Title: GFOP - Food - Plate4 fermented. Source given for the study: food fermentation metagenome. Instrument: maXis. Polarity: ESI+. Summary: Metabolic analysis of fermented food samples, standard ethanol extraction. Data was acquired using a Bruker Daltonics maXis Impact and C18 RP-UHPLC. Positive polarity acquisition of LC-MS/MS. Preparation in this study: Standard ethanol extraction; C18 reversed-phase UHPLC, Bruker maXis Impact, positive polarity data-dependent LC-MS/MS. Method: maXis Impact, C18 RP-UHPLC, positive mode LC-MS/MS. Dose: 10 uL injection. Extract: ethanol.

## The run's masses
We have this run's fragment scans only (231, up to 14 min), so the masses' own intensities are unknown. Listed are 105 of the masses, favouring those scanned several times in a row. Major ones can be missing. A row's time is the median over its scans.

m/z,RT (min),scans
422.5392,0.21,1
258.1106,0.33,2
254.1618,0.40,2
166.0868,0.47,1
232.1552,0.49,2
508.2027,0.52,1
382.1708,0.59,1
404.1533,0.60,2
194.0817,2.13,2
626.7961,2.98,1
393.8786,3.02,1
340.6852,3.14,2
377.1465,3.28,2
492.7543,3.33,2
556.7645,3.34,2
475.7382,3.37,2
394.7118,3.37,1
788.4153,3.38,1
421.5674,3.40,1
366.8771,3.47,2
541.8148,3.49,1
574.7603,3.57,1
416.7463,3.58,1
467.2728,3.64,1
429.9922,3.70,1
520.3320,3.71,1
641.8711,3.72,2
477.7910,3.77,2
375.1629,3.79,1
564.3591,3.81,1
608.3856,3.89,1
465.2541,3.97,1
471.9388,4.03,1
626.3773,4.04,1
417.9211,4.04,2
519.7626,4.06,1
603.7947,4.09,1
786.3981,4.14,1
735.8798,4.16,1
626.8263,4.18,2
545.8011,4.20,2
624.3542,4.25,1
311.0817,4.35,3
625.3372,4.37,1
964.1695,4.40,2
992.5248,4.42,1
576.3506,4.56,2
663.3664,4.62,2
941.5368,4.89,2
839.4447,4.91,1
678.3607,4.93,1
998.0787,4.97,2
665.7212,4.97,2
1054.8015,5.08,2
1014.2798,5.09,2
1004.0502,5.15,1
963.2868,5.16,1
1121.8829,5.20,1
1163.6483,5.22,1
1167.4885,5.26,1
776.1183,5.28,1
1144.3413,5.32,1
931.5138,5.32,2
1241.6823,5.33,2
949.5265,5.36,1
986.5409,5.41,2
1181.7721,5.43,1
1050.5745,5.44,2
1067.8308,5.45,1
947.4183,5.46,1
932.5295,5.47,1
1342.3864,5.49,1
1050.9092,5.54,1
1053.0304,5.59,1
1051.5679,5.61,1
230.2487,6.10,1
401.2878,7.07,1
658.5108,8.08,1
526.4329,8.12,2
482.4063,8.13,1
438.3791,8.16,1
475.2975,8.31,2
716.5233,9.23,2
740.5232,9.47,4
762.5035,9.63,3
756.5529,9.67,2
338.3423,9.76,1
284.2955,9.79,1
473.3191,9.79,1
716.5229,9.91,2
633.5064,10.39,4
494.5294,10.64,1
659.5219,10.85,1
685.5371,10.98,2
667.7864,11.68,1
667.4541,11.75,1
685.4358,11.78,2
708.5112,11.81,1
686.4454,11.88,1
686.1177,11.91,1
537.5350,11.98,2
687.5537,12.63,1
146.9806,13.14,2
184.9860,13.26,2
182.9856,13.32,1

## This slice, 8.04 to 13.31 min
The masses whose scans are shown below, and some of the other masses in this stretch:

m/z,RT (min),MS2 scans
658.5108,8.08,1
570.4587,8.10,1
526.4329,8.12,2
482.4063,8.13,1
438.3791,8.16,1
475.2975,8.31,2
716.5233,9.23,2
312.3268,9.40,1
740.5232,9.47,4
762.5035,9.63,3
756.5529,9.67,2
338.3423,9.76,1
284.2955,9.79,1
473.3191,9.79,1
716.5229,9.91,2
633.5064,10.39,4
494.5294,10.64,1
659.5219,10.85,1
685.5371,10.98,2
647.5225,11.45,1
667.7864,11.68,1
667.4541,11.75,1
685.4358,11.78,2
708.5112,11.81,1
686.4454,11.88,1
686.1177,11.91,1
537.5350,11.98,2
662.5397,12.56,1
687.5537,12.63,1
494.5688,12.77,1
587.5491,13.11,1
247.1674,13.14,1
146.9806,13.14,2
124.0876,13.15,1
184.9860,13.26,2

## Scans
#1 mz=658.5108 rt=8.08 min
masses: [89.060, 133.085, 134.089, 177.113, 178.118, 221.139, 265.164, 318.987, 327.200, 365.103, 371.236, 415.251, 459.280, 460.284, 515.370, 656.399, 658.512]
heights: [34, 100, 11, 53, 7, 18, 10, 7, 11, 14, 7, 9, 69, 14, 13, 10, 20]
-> Tentative composition C33H72NO11+. This scan alone may not settle the call.
Annotated peaks:
- m/z 89.060 C4H9O2+
- m/z 177.113 C8H17O4+
- m/z 221.139 C10H21O5+
- m/z 459.280 C20H43O11+
- m/z 658.512 precursor
Candidates for C33H68O11 [M+NH4]+, with the chance of each:
- C13-Alcohol-10-ethoxylate, CCCCCCCCCCCCCOCCOCCOCCOCCOCCOCCOCCOCCOCCOCCO (13%)
- CCCCCCCCCCCC(C)OCCOCCOCCOCCOCCOCCOCCOCCOCCOCCO (5%)
- not listed (82%)

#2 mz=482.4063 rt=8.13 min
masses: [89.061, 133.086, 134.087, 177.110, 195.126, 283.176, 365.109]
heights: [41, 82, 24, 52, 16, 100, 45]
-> Ion C25H56NO7+, likely [M+NH4]+ of C25H52O7; structure open.
Annotated peaks:
- m/z 195.126 C11H17NO2+•
- m/z 283.176 C12H27O7+
Candidates for C25H52O7 [M+NH4]+, with the chance of each:
- CCCCCCCCCCCCCOCCOCCOCCOCCOCCOCCO (24%)
- CCCCCCCCCCCC(C)OCCOCCOCCOCCOCCOCCO (in silico) (8%)
- not listed (68%)

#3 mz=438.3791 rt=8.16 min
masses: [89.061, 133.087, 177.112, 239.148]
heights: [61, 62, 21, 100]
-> Composition C23H52NO6+; not identified further. This scan alone may not settle the call.

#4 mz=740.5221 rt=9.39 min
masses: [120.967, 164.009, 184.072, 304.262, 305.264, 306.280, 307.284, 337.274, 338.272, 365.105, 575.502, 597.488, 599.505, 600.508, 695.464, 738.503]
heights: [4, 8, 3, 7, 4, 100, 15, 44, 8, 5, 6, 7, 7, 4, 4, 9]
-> Tentatively LNAPE 18:2/N-18:2, CCCCCC=CCC=CCCCCCCCC(=O)NCCOP(=O)(O)OCC(O)COC(=O)CCCCCCCC=CCC=CCCCCC or a related isomer (C41H74NO8P, [M+H]+).
Annotated peaks:
- m/z 306.280 C20H36NO+
- m/z 337.274 C21H37O3+
- m/z 338.272 C20H36NO3+
- m/z 599.505 C39H67O4+

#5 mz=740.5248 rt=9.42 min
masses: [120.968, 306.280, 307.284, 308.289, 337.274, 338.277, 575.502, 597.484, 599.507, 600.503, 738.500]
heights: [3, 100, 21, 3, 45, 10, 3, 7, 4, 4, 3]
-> [M+H]+ of C41H74NO8P; probably LNAPE 18:2/N-18:2, CCCCCC=CCC=CCCCCCCCC(=O)NCCOP(=O)(O)OCC(O)COC(=O)CCCCCCCC=CCC=CCCCCC or a near isomer. Likely class: Glycerophospholipids.
Annotated peaks:
- m/z 306.280 C20H36NO+
- m/z 337.274 C21H37O3+
- m/z 599.507 C39H67O4+

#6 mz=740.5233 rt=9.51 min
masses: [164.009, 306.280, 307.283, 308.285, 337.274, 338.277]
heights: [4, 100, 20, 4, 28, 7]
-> [M+H]+ of C41H74NO8P; probably LNAPE 18:2/N-18:2, CCCCCC=CCC=CCCCCCCCC(=O)NCCOP(=O)(O)OCC(O)COC(=O)CCCCCCCC=CCC=CCCCCC or a near isomer.
Annotated peaks:
- m/z 306.280 C20H36NO+
- m/z 337.274 C21H37O3+

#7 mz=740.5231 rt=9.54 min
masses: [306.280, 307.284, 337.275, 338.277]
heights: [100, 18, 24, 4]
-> [M+H]+ of C41H74NO8P; probably LNAPE 18:2/N-18:2, CCCCCC=CCC=CCCCCCCCC(=O)NCCOP(=O)(O)OCC(O)COC(=O)CCCCCCCC=CCC=CCCCCC or a near isomer.
Annotated peaks:
- m/z 306.280 C20H36NO+
- m/z 337.275 C21H37O3+

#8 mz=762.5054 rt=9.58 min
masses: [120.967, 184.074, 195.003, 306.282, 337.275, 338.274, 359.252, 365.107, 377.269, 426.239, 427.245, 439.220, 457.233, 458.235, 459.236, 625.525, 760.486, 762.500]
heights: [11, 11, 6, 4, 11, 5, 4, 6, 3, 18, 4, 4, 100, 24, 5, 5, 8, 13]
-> Tentatively LNAPE 18:2/N-18:2, CCCCCC=CCC=CCCCCCCCC(=O)NCCOP(=O)(O)OCC(O)COC(=O)CCCCCCCC=CCC=CCCCCC or a related isomer (C41H74NO8P, [M+Na]+). Likely class: Glycerophospholipids.
Annotated peaks:
- m/z 195.003 C3H9NaO6P+
- m/z 426.239 C20H38NNaO5P+
- m/z 457.233 C21H39NaO7P+
- m/z 762.500 precursor

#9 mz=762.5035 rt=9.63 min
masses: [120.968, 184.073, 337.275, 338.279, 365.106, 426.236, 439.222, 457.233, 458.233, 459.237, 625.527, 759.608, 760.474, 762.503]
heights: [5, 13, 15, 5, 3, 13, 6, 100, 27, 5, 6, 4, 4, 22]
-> Tentatively LNAPE 18:2/N-18:2, CCCCCC=CCC=CCCCCCCCC(=O)NCCOP(=O)(O)OCC(O)COC(=O)CCCCCCCC=CCC=CCCCCC or a related isomer (C41H74NO8P, [M+Na]+). Likely class: Glycerophospholipids.
Annotated peaks:
- m/z 120.968 C2H2O4P+
- m/z 337.275 C21H37O3+
- m/z 457.233 C21H39NaO7P+
- m/z 458.233 C22H37NO7P+
- m/z 762.503 precursor

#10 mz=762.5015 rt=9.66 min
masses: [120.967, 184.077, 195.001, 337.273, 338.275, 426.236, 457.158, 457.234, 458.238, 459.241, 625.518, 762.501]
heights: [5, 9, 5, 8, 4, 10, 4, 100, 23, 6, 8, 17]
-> Ion C41H74NNaO8P+, likely [M+Na]+ of C41H74NO8P; structure open.
Annotated peaks:
- m/z 184.077 C12H10NO+
- m/z 337.273 C19H38NaO3+
- m/z 457.234 C21H39NaO7P+
- m/z 625.518 C39H70NaO4+
- m/z 762.501 precursor

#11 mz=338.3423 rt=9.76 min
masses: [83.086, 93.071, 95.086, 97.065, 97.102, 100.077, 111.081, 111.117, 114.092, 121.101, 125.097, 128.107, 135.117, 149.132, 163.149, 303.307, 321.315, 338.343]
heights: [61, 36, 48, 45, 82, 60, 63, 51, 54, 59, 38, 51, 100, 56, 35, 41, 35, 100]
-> Ion C22H44NO+, likely [M+H]+ of C22H43NO; structure open.
Annotated peaks:
- m/z 83.086 C6H11+
- m/z 95.086 C7H11+
- m/z 97.065 C6H9O+
- m/z 97.102 C7H13+
- m/z 100.077 C5H10NO+
- m/z 111.081 C7H11O+
- m/z 111.117 C8H15+
- m/z 114.092 C6H12NO+
- m/z 121.101 C9H13+
- m/z 125.097 C8H13O+
- m/z 128.107 C7H14NO+
- m/z 135.117 C10H15+
- m/z 163.149 C12H19+
- m/z 303.307 C22H39+ (H2O + NH3 lost)
- m/z 321.315 C22H41O+ (NH3 lost)
- m/z 338.343 precursor

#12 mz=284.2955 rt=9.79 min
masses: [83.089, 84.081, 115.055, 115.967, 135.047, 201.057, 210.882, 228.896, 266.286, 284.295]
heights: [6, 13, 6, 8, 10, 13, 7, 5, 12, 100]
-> Ion C18H38NO+, likely [M+H]+ of C18H37NO; structure open.

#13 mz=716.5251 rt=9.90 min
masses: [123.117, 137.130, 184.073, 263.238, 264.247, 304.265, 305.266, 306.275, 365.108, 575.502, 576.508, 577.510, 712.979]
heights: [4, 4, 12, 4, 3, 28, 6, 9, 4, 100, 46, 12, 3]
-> Composition C39H75NO8P+; not identified further.

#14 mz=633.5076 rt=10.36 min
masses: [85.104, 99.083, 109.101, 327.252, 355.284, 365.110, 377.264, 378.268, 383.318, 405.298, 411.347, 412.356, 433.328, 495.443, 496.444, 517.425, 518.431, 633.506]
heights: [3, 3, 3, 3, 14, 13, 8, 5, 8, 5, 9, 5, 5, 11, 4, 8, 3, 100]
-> Tentative composition C37H70NaO6+.
Annotated peaks:
- m/z 109.101 C8H13+
- m/z 327.252 C17H36NaO4+
- m/z 355.284 C19H40NaO4+
- m/z 383.318 C23H43O4+
- m/z 405.298 C23H42NaO4+
- m/z 517.425 C31H58NaO4+
- m/z 633.506 precursor

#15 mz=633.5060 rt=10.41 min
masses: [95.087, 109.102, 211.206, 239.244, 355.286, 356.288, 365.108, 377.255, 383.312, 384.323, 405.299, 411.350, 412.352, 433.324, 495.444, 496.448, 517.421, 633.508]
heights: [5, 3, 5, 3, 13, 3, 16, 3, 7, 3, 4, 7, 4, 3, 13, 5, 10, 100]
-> Composition C37H70NaO6+; not identified further. This scan alone may not settle the call.

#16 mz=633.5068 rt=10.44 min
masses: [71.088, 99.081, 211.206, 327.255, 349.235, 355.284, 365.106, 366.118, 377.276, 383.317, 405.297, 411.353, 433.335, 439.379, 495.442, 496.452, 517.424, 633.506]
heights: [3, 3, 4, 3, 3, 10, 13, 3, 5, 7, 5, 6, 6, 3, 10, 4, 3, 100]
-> Composition C37H70NaO6+; not identified further. Likely class: Glycerolipids.
Annotated peaks:
- m/z 99.081 C6H11O+
- m/z 211.206 C14H27O+
- m/z 327.255 C19H35O4+
- m/z 349.235 C19H34NaO4+
- m/z 355.284 C19H40NaO4+
- m/z 517.424 C31H58NaO4+
- m/z 633.506 precursor

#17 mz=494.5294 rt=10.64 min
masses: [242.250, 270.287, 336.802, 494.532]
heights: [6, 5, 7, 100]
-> Tentative composition C33H68NO+. This scan alone may not settle the call.

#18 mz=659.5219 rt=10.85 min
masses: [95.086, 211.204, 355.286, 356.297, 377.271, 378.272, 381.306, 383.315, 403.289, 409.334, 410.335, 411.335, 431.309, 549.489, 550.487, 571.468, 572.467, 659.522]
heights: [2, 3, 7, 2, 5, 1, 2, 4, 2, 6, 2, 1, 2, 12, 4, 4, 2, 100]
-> Tentative composition C39H72NaO6+.
Annotated peaks:
- m/z 95.086 C7H11+
- m/z 355.286 C21H39O4+
- m/z 377.271 C23H37O4+
- m/z 383.315 C21H44NaO4+
- m/z 409.334 C25H45O4+
- m/z 659.522 precursor

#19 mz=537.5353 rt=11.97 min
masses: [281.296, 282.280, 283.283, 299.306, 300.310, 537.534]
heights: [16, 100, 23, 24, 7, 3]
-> Tentatively N-[2-(hexadecanoylamino)ethyl]hexadecanamide, CCCCCCCCCCCCCCCC(=O)NCCNC(=O)CCCCCCCCCCCCCCC or a related isomer (C34H68N2O2, [M+H]+). Likely class: Fatty Acyls.
Annotated peaks:
- m/z 281.296 C18H37N2+
- m/z 282.280 C18H36NO+
- m/z 299.306 C18H39N2O+
- m/z 537.534 precursor

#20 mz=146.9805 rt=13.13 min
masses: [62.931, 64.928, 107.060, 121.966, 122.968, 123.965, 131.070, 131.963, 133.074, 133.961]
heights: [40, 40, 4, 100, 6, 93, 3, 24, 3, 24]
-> Reads as inorganic or metal-containing ion.

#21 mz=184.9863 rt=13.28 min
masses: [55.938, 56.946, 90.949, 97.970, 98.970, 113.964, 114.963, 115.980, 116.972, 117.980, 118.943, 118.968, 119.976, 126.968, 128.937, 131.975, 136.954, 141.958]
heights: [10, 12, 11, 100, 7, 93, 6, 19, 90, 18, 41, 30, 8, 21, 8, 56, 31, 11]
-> Reads as inorganic or metal-containing ion.

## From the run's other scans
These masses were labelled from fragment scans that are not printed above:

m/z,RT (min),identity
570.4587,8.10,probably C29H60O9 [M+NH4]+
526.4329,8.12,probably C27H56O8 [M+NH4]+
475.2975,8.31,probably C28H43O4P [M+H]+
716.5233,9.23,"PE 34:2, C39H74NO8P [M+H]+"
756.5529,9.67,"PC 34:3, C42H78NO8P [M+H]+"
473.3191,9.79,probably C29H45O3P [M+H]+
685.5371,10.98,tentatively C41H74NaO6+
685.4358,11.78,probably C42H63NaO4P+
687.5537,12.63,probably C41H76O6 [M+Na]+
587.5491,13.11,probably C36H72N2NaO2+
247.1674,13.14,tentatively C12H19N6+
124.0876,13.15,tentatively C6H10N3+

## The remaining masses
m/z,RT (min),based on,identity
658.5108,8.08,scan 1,tentatively C33H72NO11+
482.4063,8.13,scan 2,probably C25H52O7 [M+NH4]+
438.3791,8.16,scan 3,probably C23H52NO6+
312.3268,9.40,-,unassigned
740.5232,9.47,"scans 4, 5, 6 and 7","likely LNAPE 18:2/N-18:2 or an isomer, C41H74NO8P [M+H]+"
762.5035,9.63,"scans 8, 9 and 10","tentatively LNAPE 18:2/N-18:2 or an isomer, C41H74NO8P [M+Na]+"
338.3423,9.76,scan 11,probably C22H43NO [M+H]+
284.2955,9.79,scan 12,probably C18H37NO [M+H]+
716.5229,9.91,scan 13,probably C39H75NO8P+
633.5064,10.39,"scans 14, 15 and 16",tentatively C37H70NaO6+
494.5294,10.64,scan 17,tentatively C33H68NO+
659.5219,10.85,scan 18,tentatively C39H72NaO6+
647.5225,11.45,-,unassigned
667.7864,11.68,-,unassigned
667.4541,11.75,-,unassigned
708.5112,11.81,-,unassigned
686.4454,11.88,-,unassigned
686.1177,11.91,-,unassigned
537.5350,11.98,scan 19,"tentatively N-[2-(hexadecanoylamino)ethyl]hexadecanamide or an isomer, C34H68N2O2 [M+H]+, usually a lab contaminant"
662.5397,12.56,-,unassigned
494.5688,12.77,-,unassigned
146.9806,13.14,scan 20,probably an inorganic or metal-containing ion
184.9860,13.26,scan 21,probably an inorganic or metal-containing ion